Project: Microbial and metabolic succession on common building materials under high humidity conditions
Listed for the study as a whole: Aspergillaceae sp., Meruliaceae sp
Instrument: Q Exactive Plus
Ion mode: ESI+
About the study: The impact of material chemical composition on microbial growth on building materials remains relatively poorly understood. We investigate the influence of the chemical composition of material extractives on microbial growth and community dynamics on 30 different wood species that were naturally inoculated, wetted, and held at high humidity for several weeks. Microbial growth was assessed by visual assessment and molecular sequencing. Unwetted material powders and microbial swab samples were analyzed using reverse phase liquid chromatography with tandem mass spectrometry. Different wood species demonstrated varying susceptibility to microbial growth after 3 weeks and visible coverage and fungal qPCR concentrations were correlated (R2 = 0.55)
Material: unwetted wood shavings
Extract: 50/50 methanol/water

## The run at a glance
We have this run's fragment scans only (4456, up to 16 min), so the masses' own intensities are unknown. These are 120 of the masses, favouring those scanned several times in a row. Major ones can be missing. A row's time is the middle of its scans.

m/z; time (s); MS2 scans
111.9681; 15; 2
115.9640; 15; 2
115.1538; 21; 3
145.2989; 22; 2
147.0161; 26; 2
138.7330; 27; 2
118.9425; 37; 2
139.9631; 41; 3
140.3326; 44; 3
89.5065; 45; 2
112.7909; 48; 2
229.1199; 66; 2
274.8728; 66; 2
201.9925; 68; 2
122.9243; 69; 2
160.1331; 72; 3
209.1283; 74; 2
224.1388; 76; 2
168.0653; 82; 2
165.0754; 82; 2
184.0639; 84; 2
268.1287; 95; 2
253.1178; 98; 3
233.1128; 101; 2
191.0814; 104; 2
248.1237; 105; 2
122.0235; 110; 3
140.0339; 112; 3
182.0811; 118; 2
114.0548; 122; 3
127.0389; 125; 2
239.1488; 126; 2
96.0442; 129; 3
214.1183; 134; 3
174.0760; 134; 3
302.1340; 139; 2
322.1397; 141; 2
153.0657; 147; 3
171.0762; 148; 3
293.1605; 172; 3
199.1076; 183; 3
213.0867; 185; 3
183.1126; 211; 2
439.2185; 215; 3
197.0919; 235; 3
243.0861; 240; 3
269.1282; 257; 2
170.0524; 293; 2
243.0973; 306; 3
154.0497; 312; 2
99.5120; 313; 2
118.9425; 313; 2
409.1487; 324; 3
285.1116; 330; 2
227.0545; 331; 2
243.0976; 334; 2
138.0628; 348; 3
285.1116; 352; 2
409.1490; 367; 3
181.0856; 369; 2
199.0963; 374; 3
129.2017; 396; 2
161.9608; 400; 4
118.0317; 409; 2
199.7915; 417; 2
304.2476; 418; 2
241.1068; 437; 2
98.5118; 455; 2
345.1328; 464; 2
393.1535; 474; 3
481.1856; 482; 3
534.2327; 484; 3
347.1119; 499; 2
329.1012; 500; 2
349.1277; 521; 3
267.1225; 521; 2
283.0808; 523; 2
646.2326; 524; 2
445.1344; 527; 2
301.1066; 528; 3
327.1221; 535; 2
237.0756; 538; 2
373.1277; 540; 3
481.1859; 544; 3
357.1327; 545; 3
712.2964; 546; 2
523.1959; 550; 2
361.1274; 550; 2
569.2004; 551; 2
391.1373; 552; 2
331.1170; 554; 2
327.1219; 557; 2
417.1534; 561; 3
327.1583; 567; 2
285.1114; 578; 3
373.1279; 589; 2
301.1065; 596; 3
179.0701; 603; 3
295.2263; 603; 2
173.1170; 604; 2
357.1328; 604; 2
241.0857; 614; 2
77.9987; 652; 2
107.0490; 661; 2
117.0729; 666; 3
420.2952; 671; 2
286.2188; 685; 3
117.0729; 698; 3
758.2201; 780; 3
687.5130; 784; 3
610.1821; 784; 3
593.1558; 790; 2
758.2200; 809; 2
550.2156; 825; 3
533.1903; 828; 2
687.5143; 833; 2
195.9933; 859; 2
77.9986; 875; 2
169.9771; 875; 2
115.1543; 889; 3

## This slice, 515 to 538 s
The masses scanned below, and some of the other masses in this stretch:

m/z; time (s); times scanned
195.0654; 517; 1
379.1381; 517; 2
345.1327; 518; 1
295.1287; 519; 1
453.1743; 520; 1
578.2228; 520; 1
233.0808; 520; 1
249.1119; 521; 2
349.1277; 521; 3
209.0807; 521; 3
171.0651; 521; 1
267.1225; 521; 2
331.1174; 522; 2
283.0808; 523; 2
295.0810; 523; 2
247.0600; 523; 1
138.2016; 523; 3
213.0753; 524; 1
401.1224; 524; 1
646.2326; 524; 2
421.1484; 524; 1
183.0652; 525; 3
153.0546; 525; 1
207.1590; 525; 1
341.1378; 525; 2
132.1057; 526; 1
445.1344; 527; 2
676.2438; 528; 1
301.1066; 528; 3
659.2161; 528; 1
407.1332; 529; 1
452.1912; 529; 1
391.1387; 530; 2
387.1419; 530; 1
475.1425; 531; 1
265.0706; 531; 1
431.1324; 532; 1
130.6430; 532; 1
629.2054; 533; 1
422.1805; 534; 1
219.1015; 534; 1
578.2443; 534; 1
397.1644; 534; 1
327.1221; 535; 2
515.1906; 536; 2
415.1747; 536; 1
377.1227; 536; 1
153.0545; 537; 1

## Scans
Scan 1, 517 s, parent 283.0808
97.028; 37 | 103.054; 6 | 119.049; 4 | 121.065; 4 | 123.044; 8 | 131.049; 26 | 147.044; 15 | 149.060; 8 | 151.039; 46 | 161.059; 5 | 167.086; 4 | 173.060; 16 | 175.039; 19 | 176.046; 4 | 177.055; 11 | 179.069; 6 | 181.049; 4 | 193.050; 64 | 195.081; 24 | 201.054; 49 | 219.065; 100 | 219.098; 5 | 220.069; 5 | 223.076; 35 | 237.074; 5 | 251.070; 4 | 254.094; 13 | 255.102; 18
Ion C13H15O7+, likely [M+H]+ of C13H14O7; structure open. (p = 0.89).
Peaks: m/z 219.065 C12H11O4+ (loss of CH2O2 + H2O); m/z 201.054 C12H9O3+; m/z 193.050 C10H9O4+ (loss of C3H6O3); m/z 181.049 C9H9O4+; m/z 179.069 C10H11O3+; m/z 177.055 C10H9O3+; m/z 175.039 C10H7O3+; m/z 173.060 C11H9O2+; m/z 161.059 C10H9O2+; m/z 151.039 C8H7O3+; m/z 149.060 C9H9O2+; m/z 147.044 C9H7O2+; m/z 131.049 C9H7O+; m/z 123.044 C7H7O2+; m/z 121.065 C8H9O+; m/z 119.049 C8H7O+; m/z 103.054 C8H7+; m/z 97.028 C5H5O2+

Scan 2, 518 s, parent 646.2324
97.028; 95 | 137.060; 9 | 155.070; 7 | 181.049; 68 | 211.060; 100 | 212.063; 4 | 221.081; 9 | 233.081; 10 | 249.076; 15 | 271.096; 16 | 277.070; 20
Ion C28H40NO16+, likely [M+NH4]+ of C28H36O16; structure open. (p = 0.99). Likely class: Tannins.
Peaks: m/z 277.070 C14H13O6+; m/z 271.096 C16H15O4+; m/z 249.076 C13H13O5+; m/z 233.081 C13H13O4+; m/z 221.081 C12H13O4+; m/z 211.060 C10H11O5+; m/z 181.049 C9H9O4+; m/z 155.070 C8H11O3+; m/z 137.060 C8H9O2+; m/z 97.028 C5H5O2+

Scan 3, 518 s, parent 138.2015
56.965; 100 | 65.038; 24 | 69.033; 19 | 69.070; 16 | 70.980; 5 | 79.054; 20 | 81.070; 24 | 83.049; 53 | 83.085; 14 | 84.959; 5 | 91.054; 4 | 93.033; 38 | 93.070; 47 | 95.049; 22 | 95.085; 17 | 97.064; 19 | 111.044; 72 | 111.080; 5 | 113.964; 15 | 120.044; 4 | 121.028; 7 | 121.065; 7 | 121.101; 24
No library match. No formula scored well.

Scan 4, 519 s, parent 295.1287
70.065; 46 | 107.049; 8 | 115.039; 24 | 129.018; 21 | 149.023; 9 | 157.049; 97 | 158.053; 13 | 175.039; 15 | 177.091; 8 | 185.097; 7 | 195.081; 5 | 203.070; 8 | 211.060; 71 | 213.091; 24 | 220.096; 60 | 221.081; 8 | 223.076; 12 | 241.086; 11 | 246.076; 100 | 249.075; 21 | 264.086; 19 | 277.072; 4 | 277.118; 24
Tentative composition C14H19N2O5+. (p = 0.79).
Peaks: m/z 277.118 C14H17N2O4+ (loss of H2O); m/z 264.086 C13H14NO5+ (loss of CH5N); m/z 249.075 C13H13O5+ (loss of CH6N2); m/z 246.076 C13H12NO4+; m/z 221.081 C12H13O4+ (loss of C2H6N2O); m/z 220.096 C12H14NO3+ (loss of C2H5NO2); m/z 211.060 C10H11O5+ (loss of C4H8N2); m/z 203.070 C12H11O3+ (loss of C2H8N2O2); m/z 185.097 C13H13O+; m/z 177.091 C11H13O2+; m/z 175.039 C10H7O3+; m/z 157.049 C7H9O4+; m/z 149.023 C8H5O3+; m/z 129.018 C5H5O4+; m/z 115.039 C5H7O3+; m/z 107.049 C7H7O+; m/z 70.065 C4H8N+

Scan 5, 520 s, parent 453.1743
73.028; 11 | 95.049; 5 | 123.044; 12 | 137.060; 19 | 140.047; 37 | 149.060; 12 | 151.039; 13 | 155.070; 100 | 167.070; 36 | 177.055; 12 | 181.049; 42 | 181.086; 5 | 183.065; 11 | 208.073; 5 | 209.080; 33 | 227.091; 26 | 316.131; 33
The ion is C22H29O10+. (p = 1.00). Likely class: Organooxygen compounds.
Peaks: m/z 316.131 C18H20O5+•; m/z 227.091 C11H15O5+; m/z 209.080 C11H13O4+; m/z 183.065 C9H11O4+; m/z 181.086 C10H13O3+; m/z 181.049 C9H9O4+; m/z 177.055 C10H9O3+; m/z 167.070 C9H11O3+; m/z 155.070 C8H11O3+; m/z 151.039 C8H7O3+; m/z 149.060 C9H9O2+; m/z 140.047 C7H8O3+•; m/z 137.060 C8H9O2+; m/z 123.044 C7H7O2+; m/z 95.049 C6H7O+; m/z 73.028 C3H5O2+

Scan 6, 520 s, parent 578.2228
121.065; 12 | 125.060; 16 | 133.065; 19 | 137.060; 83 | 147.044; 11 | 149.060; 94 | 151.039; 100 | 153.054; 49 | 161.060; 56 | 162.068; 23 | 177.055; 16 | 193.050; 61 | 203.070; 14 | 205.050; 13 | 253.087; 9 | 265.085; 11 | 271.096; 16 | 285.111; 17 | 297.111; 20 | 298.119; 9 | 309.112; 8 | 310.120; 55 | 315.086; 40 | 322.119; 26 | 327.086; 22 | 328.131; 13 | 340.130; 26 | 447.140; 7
Ion C28H36NO12+, likely [M+NH4]+ of C28H32O12; structure open. (p = 1.00).
Structure candidates for C28H32O12 [M+NH4]+, most likely first: COc1cc(C(O)C(CO)Oc2ccc(C(O)C(CO)Oc3ccc(C(=O)O)cc3OC)cc2OC)ccc1O (in silico): 12%; not listed: 88%
Peaks: m/z 447.140 C26H23O7+; m/z 340.130 C20H20O5+•; m/z 328.131 C19H20O5+•; m/z 327.086 C18H15O6+; m/z 322.119 C20H18O4+•; m/z 315.086 C17H15O6+; m/z 310.120 C19H18O4+•; m/z 309.112 C19H17O4+; m/z 297.111 C18H17O4+; m/z 285.111 C17H17O4+; m/z 271.096 C16H15O4+; m/z 265.085 C17H13O3+; m/z 205.050 C11H9O4+; m/z 203.070 C12H11O3+; m/z 193.050 C10H9O4+; m/z 177.055 C10H9O3+; m/z 162.068 C10H10O2+•; m/z 161.060 C10H9O2+; m/z 153.054 C8H9O3+; m/z 151.039 C8H7O3+; m/z 149.060 C9H9O2+; m/z 147.044 C9H7O2+; m/z 137.060 C8H9O2+; m/z 133.065 C9H9O+; m/z 125.060 C7H9O2+; m/z 121.065 C8H9O+

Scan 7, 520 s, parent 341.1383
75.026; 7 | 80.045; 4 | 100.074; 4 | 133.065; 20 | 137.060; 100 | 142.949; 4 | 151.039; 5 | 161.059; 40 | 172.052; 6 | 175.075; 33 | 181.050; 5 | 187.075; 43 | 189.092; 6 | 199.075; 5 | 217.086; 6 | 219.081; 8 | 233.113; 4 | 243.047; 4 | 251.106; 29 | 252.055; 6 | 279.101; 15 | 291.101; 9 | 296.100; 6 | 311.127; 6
The ion is C20H21O5+. (p = 1.00).
Peaks: m/z 311.127 C19H19O4+ (loss of CH2O); m/z 291.101 C19H15O3+; m/z 279.101 C18H15O3+ (loss of C2H6O2); m/z 251.106 C17H15O2+ (loss of C3H6O3); m/z 219.081 C16H11O+; m/z 217.086 C13H13O3+; m/z 199.075 C13H11O2+; m/z 189.092 C12H13O2+; m/z 187.075 C12H11O2+; m/z 181.050 C9H9O4+; m/z 175.075 C11H11O2+; m/z 161.059 C10H9O2+; m/z 151.039 C8H7O3+; m/z 137.060 C8H9O2+; m/z 133.065 C9H9O+

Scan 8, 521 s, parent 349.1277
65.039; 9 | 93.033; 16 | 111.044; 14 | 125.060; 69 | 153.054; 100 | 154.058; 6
Ion C18H21O7+, likely [M+H]+ of C18H20O7; structure open. (p = 0.86).
Structure candidates for C18H20O7 [M+H]+, most likely first: COc1cc(C(O)C(CO)Oc2ccc(C=O)cc2OC)ccc1O: 17%; COc1cc(C2Oc3cc(CO)cc(OC)c3OC2CO)ccc1O: 5%; not listed: 78%
Peaks: m/z 153.054 C8H9O3+; m/z 125.060 C7H9O2+; m/z 111.044 C6H7O2+; m/z 93.033 C6H5O+; m/z 65.039 C5H5+

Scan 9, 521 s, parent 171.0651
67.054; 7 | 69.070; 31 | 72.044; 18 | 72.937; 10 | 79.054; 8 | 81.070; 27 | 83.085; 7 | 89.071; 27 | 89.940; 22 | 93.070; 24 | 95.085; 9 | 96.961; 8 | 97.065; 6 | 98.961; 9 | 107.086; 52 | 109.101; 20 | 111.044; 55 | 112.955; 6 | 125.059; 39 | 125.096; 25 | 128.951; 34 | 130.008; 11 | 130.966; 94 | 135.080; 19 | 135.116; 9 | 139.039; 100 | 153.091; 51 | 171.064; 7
Ion C8H11O4+, likely [M+H]+ of C8H10O4; structure open.

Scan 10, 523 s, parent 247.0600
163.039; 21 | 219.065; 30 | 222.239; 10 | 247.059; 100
Tentative composition C13H11O5+. (p = 0.89).
Peaks: m/z 247.059 C13H11O5+ (precursor); m/z 219.065 C12H11O4+ (loss of CO); m/z 163.039 C9H7O3+ (loss of C4H4O2)

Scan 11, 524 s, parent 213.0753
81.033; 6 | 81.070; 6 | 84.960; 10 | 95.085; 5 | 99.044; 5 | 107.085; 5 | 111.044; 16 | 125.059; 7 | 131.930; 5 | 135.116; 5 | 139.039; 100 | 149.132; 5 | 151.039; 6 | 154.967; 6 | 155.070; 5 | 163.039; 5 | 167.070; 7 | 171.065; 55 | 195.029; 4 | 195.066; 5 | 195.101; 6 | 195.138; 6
Ion C10H13O5+, likely [M+H]+ of C10H12O5; structure open. (p = 0.84).
Peaks: m/z 195.066 C10H11O4+ (loss of H2O); m/z 171.065 C8H11O4+ (loss of C2H2O); m/z 167.070 C9H11O3+ (loss of CH2O2); m/z 163.039 C9H7O3+; m/z 155.070 C8H11O3+ (loss of C2H2O2); m/z 151.039 C8H7O3+ (loss of C2H6O2); m/z 139.039 C7H7O3+ (loss of C3H6O2); m/z 125.059 C7H9O2+ (loss of C3H4O3); m/z 111.044 C6H7O2+; m/z 107.085 C8H11+; m/z 99.044 C5H7O2+; m/z 95.085 C7H11+; m/z 81.070 C6H9+; m/z 81.033 C5H5O+

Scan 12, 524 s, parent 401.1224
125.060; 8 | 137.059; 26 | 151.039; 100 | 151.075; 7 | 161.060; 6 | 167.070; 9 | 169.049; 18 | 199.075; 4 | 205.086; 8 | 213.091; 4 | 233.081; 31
Ion C21H21O8+, likely [M+H]+ of C21H20O8; structure open. (p = 0.71).
Structure candidates for C21H20O8 [M+H]+, most likely first: Talaraculone B, Cc1cc(O)cc(O)c1C(=O)OC1C2COC(C=CC=O)=CC2=CC(=O)C1(C)O: 19%; Purpurquinone C, CC=CC1=CC2=CC(=O)C(C)(OC(=O)c3c(C)cc(O)cc3O)C(=O)C2(O)CO1: 16%; Cc1cc(O)cc(O)c1C(=O)OC1(C)C(=O)C2=C(C=C(C=CC=O)OC2)CC1O (in silico): 12%; not listed: 53%
Peaks: m/z 233.081 C13H13O4+; m/z 213.091 C14H13O2+; m/z 205.086 C12H13O3+; m/z 199.075 C13H11O2+; m/z 169.049 C8H9O4+; m/z 167.070 C9H11O3+; m/z 161.060 C10H9O2+; m/z 151.075 C9H11O2+; m/z 151.039 C8H7O3+; m/z 137.059 C8H9O2+; m/z 125.060 C7H9O2+

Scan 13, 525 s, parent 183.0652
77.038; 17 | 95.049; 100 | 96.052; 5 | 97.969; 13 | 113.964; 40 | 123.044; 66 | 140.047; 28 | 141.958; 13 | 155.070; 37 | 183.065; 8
The ion is C9H11O4+. (p = 1.00). Likely class: Phenols.
Peaks: m/z 183.065 C9H11O4+ (precursor); m/z 155.070 C8H11O3+ (loss of CO); m/z 140.047 C7H8O3+•; m/z 123.044 C7H7O2+ (loss of C2H4O2); m/z 95.049 C6H7O+ (loss of C3H4O3); m/z 77.038 C6H5+

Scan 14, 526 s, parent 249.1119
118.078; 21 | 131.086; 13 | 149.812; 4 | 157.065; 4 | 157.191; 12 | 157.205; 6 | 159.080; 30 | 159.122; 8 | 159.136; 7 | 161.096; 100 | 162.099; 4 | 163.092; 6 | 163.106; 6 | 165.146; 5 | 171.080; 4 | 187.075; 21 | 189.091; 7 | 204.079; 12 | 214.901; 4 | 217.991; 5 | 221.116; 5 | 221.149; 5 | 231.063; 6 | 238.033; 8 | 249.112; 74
The ion is C14H17O4+. (p = 0.99).
Structure candidates for C14H16O4 [M+H]+, most likely first: COC(=O)C1(C)CCc2cc(OC)ccc2C1=O: 11%; not listed: 89%
Peaks: m/z 249.112 C14H17O4+ (precursor); m/z 221.116 C13H17O3+ (loss of CO); m/z 204.079 C12H12O3+•; m/z 189.091 C12H13O2+ (loss of C2H4O2); m/z 187.075 C12H11O2+ (loss of C2H6O2); m/z 171.080 C12H11O+ (loss of C2H6O3); m/z 161.096 C11H13O+ (loss of C3H4O3); m/z 159.080 C11H11O+ (loss of C3H6O3); m/z 157.065 C11H9O+ (loss of C3H8O3); m/z 131.086 C10H11+; m/z 118.078 C9H10+•

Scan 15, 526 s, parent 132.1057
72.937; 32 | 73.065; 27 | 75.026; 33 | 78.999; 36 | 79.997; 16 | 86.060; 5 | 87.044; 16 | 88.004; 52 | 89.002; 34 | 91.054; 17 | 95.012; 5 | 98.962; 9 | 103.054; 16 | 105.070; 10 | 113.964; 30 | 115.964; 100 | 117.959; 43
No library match. No formula scored well.

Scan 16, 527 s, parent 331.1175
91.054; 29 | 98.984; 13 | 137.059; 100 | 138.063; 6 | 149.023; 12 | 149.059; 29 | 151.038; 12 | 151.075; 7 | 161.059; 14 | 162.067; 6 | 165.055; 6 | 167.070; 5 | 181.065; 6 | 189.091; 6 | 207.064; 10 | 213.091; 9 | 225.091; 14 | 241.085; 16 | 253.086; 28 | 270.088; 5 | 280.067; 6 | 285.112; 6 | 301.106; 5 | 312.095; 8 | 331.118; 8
Comes out with scan 8, and the two masses fit one molecule, C18H20O7, as [M+H]+ there and [M+H-H2O]+ here. That would make the ion C18H19O6+.
Peaks: m/z 331.118 C18H19O6+ (precursor); m/z 301.106 C17H17O5+ (loss of CH2O); m/z 285.112 C17H17O4+ (loss of CH2O2); m/z 253.086 C16H13O3+ (loss of C2H6O3); m/z 241.085 C15H13O3+ (loss of C3H6O3); m/z 225.091 C15H13O2+; m/z 213.091 C14H13O2+; m/z 207.064 C11H11O4+; m/z 189.091 C12H13O2+; m/z 181.065 C13H9O+; m/z 167.070 C9H11O3+; m/z 165.055 C9H9O3+; m/z 161.059 C10H9O2+; m/z 151.075 C9H11O2+; m/z 151.038 C8H7O3+; m/z 149.059 C9H9O2+; m/z 149.023 C8H5O3+; m/z 137.059 C8H9O2+; m/z 91.054 C7H7+

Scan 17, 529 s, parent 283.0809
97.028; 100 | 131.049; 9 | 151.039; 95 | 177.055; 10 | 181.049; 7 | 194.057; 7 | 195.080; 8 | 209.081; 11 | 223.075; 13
The ion is C13H15O7+. (p = 0.97).
Structure candidates for C13H16O8 [M+H-H2O]+, most likely first: COc1cc(C(=O)OCC2(O)COC(O)C2O)ccc1O (in silico): 12%; not listed: 88%
Peaks: m/z 209.081 C11H13O4+ (loss of C2H2O3); m/z 181.049 C9H9O4+; m/z 177.055 C10H9O3+; m/z 151.039 C8H7O3+; m/z 131.049 C9H7O+; m/z 97.028 C5H5O2+

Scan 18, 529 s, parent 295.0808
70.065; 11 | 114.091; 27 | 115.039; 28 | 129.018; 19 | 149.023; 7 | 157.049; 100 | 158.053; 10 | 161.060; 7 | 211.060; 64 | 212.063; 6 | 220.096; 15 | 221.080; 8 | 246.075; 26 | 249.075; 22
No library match. No formula scored well. Mass differences fit CH2O2 to 249.075. Small ions: 115.039 C5H7O3+, 70.065 C4H8N+.

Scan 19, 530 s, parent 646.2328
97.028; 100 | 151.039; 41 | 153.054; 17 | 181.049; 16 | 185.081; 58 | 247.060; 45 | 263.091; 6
Tentatively COc1cc(C(=O)OCC2(O)COC(OCC3OC(Oc4cc(OC)c(OC)c(OC)c4)C(O)C(O)C3O)C2O)ccc1O or a related isomer (C28H36O16, [M+NH4]+). (p = 0.52). Likely class: Tannins.
Structure candidates for C28H36O16 [M+NH4]+, most likely first: COc1cc(C(=O)OCC2(O)COC(OCC3OC(Oc4cc(OC)c(OC)c(OC)c4)C(O)C(O)C3O)C2O)ccc1O: 36%; COc1cc(C(=O)OCC2(O)COC(OC3C(Oc4cc(OC)c(OC)c(OC)c4)OC(CO)C(O)C3O)C2O)ccc1O: 11%; not listed: 53%
Peaks: m/z 263.091 C14H15O5+; m/z 247.060 C13H11O5+; m/z 185.081 C9H13O4+; m/z 181.049 C9H9O4+; m/z 153.054 C8H9O3+; m/z 151.039 C8H7O3+; m/z 97.028 C5H5O2+

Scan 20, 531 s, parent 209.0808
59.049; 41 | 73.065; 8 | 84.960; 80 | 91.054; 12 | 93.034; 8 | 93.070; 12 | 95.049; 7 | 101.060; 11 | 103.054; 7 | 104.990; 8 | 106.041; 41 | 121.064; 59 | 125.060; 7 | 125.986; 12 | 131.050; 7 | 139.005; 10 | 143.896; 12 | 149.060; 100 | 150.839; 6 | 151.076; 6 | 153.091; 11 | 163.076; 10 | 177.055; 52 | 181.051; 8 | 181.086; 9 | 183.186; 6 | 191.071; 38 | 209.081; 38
The ion is C11H13O4+. (p = 1.00).
Structure candidates for C11H12O4 [M+H]+, most likely first: Sinapaldehyde, COc1cc(C=CC=O)cc(OC)c1O: 19%; Methyl ferulate, COC(=O)C=Cc1ccc(O)c(OC)c1: 6%; not listed: 75%
Peaks: m/z 209.081 C11H13O4+ (precursor); m/z 191.071 C11H11O3+ (loss of H2O); m/z 181.086 C10H13O3+ (loss of CO); m/z 177.055 C10H9O3+ (loss of CH4O); m/z 163.076 C10H11O2+ (loss of CH2O2); m/z 153.091 C9H13O2+ (loss of C2O2); m/z 151.076 C9H11O2+ (loss of C2H2O2); m/z 149.060 C9H9O2+ (loss of C2H4O2); m/z 131.050 C9H7O+ (loss of C2H6O3); m/z 125.060 C7H9O2+ (loss of C4H4O2); m/z 121.064 C8H9O+ (loss of C3H4O3); m/z 106.041 C7H6O+•; m/z 103.054 C8H7+; m/z 101.060 C5H9O2+; m/z 95.049 C6H7O+; m/z 93.070 C7H9+; m/z 93.034 C6H5O+; m/z 91.054 C7H7+; m/z 73.065 C4H9O+; m/z 59.049 C3H7O+

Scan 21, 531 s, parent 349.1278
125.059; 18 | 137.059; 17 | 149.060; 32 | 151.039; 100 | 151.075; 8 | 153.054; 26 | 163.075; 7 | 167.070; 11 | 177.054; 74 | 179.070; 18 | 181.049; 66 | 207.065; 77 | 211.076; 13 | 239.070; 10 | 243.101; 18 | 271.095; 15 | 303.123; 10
Ion C18H21O7+, likely [M+H]+ of C18H20O7; structure open. (p = 0.97).
Peaks: m/z 303.123 C17H19O5+ (loss of CH2O2); m/z 271.095 C16H15O4+ (loss of C2H6O3); m/z 243.101 C15H15O3+; m/z 239.070 C15H11O3+; m/z 211.076 C14H11O2+; m/z 207.065 C11H11O4+; m/z 181.049 C9H9O4+; m/z 179.070 C10H11O3+; m/z 177.054 C10H9O3+; m/z 167.070 C9H11O3+; m/z 163.075 C10H11O2+; m/z 153.054 C8H9O3+; m/z 151.075 C9H11O2+; m/z 151.039 C8H7O3+; m/z 149.060 C9H9O2+; m/z 137.059 C8H9O2+; m/z 125.059 C7H9O2+

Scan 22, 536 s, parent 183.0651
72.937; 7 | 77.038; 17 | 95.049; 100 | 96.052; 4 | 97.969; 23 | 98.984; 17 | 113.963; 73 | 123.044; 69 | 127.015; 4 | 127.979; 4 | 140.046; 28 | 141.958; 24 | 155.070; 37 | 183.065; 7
Ion C9H11O4+, likely [M+H]+ of C9H10O4; structure open. (p = 0.99). Likely class: Phenols.
Structure candidates for C9H10O4 [M+H]+, most likely first: Syringaldehyde, COc1cc(C=O)cc(OC)c1O: 38%; not listed: 62%
Peaks: m/z 183.065 C9H11O4+ (precursor); m/z 155.070 C8H11O3+ (loss of CO); m/z 140.046 C7H8O3+•; m/z 123.044 C7H7O2+ (loss of C2H4O2); m/z 95.049 C6H7O+ (loss of C3H4O3); m/z 77.038 C6H5+

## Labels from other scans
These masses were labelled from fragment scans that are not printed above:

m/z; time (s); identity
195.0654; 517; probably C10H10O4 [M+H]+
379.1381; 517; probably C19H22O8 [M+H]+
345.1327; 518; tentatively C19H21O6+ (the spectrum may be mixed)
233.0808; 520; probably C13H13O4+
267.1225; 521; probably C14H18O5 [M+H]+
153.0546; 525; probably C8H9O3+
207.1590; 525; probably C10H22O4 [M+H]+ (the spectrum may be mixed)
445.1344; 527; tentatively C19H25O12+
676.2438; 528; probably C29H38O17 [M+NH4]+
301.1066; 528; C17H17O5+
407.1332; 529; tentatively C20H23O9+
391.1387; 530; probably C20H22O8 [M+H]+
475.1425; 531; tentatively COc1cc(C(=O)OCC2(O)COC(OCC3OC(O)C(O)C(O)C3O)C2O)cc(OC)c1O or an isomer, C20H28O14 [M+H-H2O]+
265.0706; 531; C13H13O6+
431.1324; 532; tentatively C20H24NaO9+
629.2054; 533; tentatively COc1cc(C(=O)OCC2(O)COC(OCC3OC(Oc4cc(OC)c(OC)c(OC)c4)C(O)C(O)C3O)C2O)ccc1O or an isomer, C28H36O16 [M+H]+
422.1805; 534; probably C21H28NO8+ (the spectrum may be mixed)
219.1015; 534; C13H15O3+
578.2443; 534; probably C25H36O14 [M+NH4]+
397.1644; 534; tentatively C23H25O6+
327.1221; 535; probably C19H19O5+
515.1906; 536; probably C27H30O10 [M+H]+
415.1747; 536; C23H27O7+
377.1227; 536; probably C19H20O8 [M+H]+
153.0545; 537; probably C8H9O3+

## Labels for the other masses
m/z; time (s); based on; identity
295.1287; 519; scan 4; tentatively C14H19N2O5+
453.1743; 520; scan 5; C22H29O10+
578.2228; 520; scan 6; probably C28H32O12 [M+NH4]+
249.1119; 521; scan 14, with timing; probably [M+H-H2O]+ of the molecule that gives 267.1225 (C14H18O5)
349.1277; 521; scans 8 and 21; probably C18H20O7 [M+H]+
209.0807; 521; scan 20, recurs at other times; C11H13O4+ (perhaps background, or a peak's tail)
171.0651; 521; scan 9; probably C8H10O4 [M+H]+
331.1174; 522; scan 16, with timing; probably [M+H-H2O]+ of the molecule that gives 349.1277 (C18H20O7)
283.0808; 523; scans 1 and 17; probably C13H14O7 [M+H]+
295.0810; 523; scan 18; unassigned
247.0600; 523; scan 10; tentatively C13H11O5+
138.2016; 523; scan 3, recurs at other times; unassigned (perhaps background, or a peak's tail)
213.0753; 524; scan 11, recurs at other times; probably C10H12O5 [M+H]+ (perhaps background, or a peak's tail)
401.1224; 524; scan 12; probably C21H20O8 [M+H]+
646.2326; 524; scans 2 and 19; tentatively COc1cc(C(=O)OCC2(O)COC(OCC3OC(Oc4cc(OC)c(OC)c(OC)c4)C(O)C(O)C3O)C2O)ccc1O or an isomer, C28H36O16 [M+NH4]+
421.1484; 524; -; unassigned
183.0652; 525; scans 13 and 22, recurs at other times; probably C9H10O4 [M+H]+ (perhaps background, or a peak's tail)
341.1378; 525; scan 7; C20H21O5+
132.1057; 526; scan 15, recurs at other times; unassigned (perhaps background, or a peak's tail)
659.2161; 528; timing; probably [M+H]+ of the molecule that gives 676.2438 (C29H38O17)
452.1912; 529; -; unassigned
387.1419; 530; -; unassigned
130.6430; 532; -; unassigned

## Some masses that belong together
- At 521 s, 2 masses probably come from one molecule, C18H20O7: 349.1277 [M+H]+ and 331.1174 [M+H-H2O]+.
- At 521 s, 2 masses probably come from one molecule, C14H18O5: 267.1225 [M+H]+ and 249.1119 [M+H-H2O]+.
- At 528 s, 2 masses probably come from one molecule, C29H38O17: 676.2438 [M+NH4]+ and 659.2161 [M+H]+.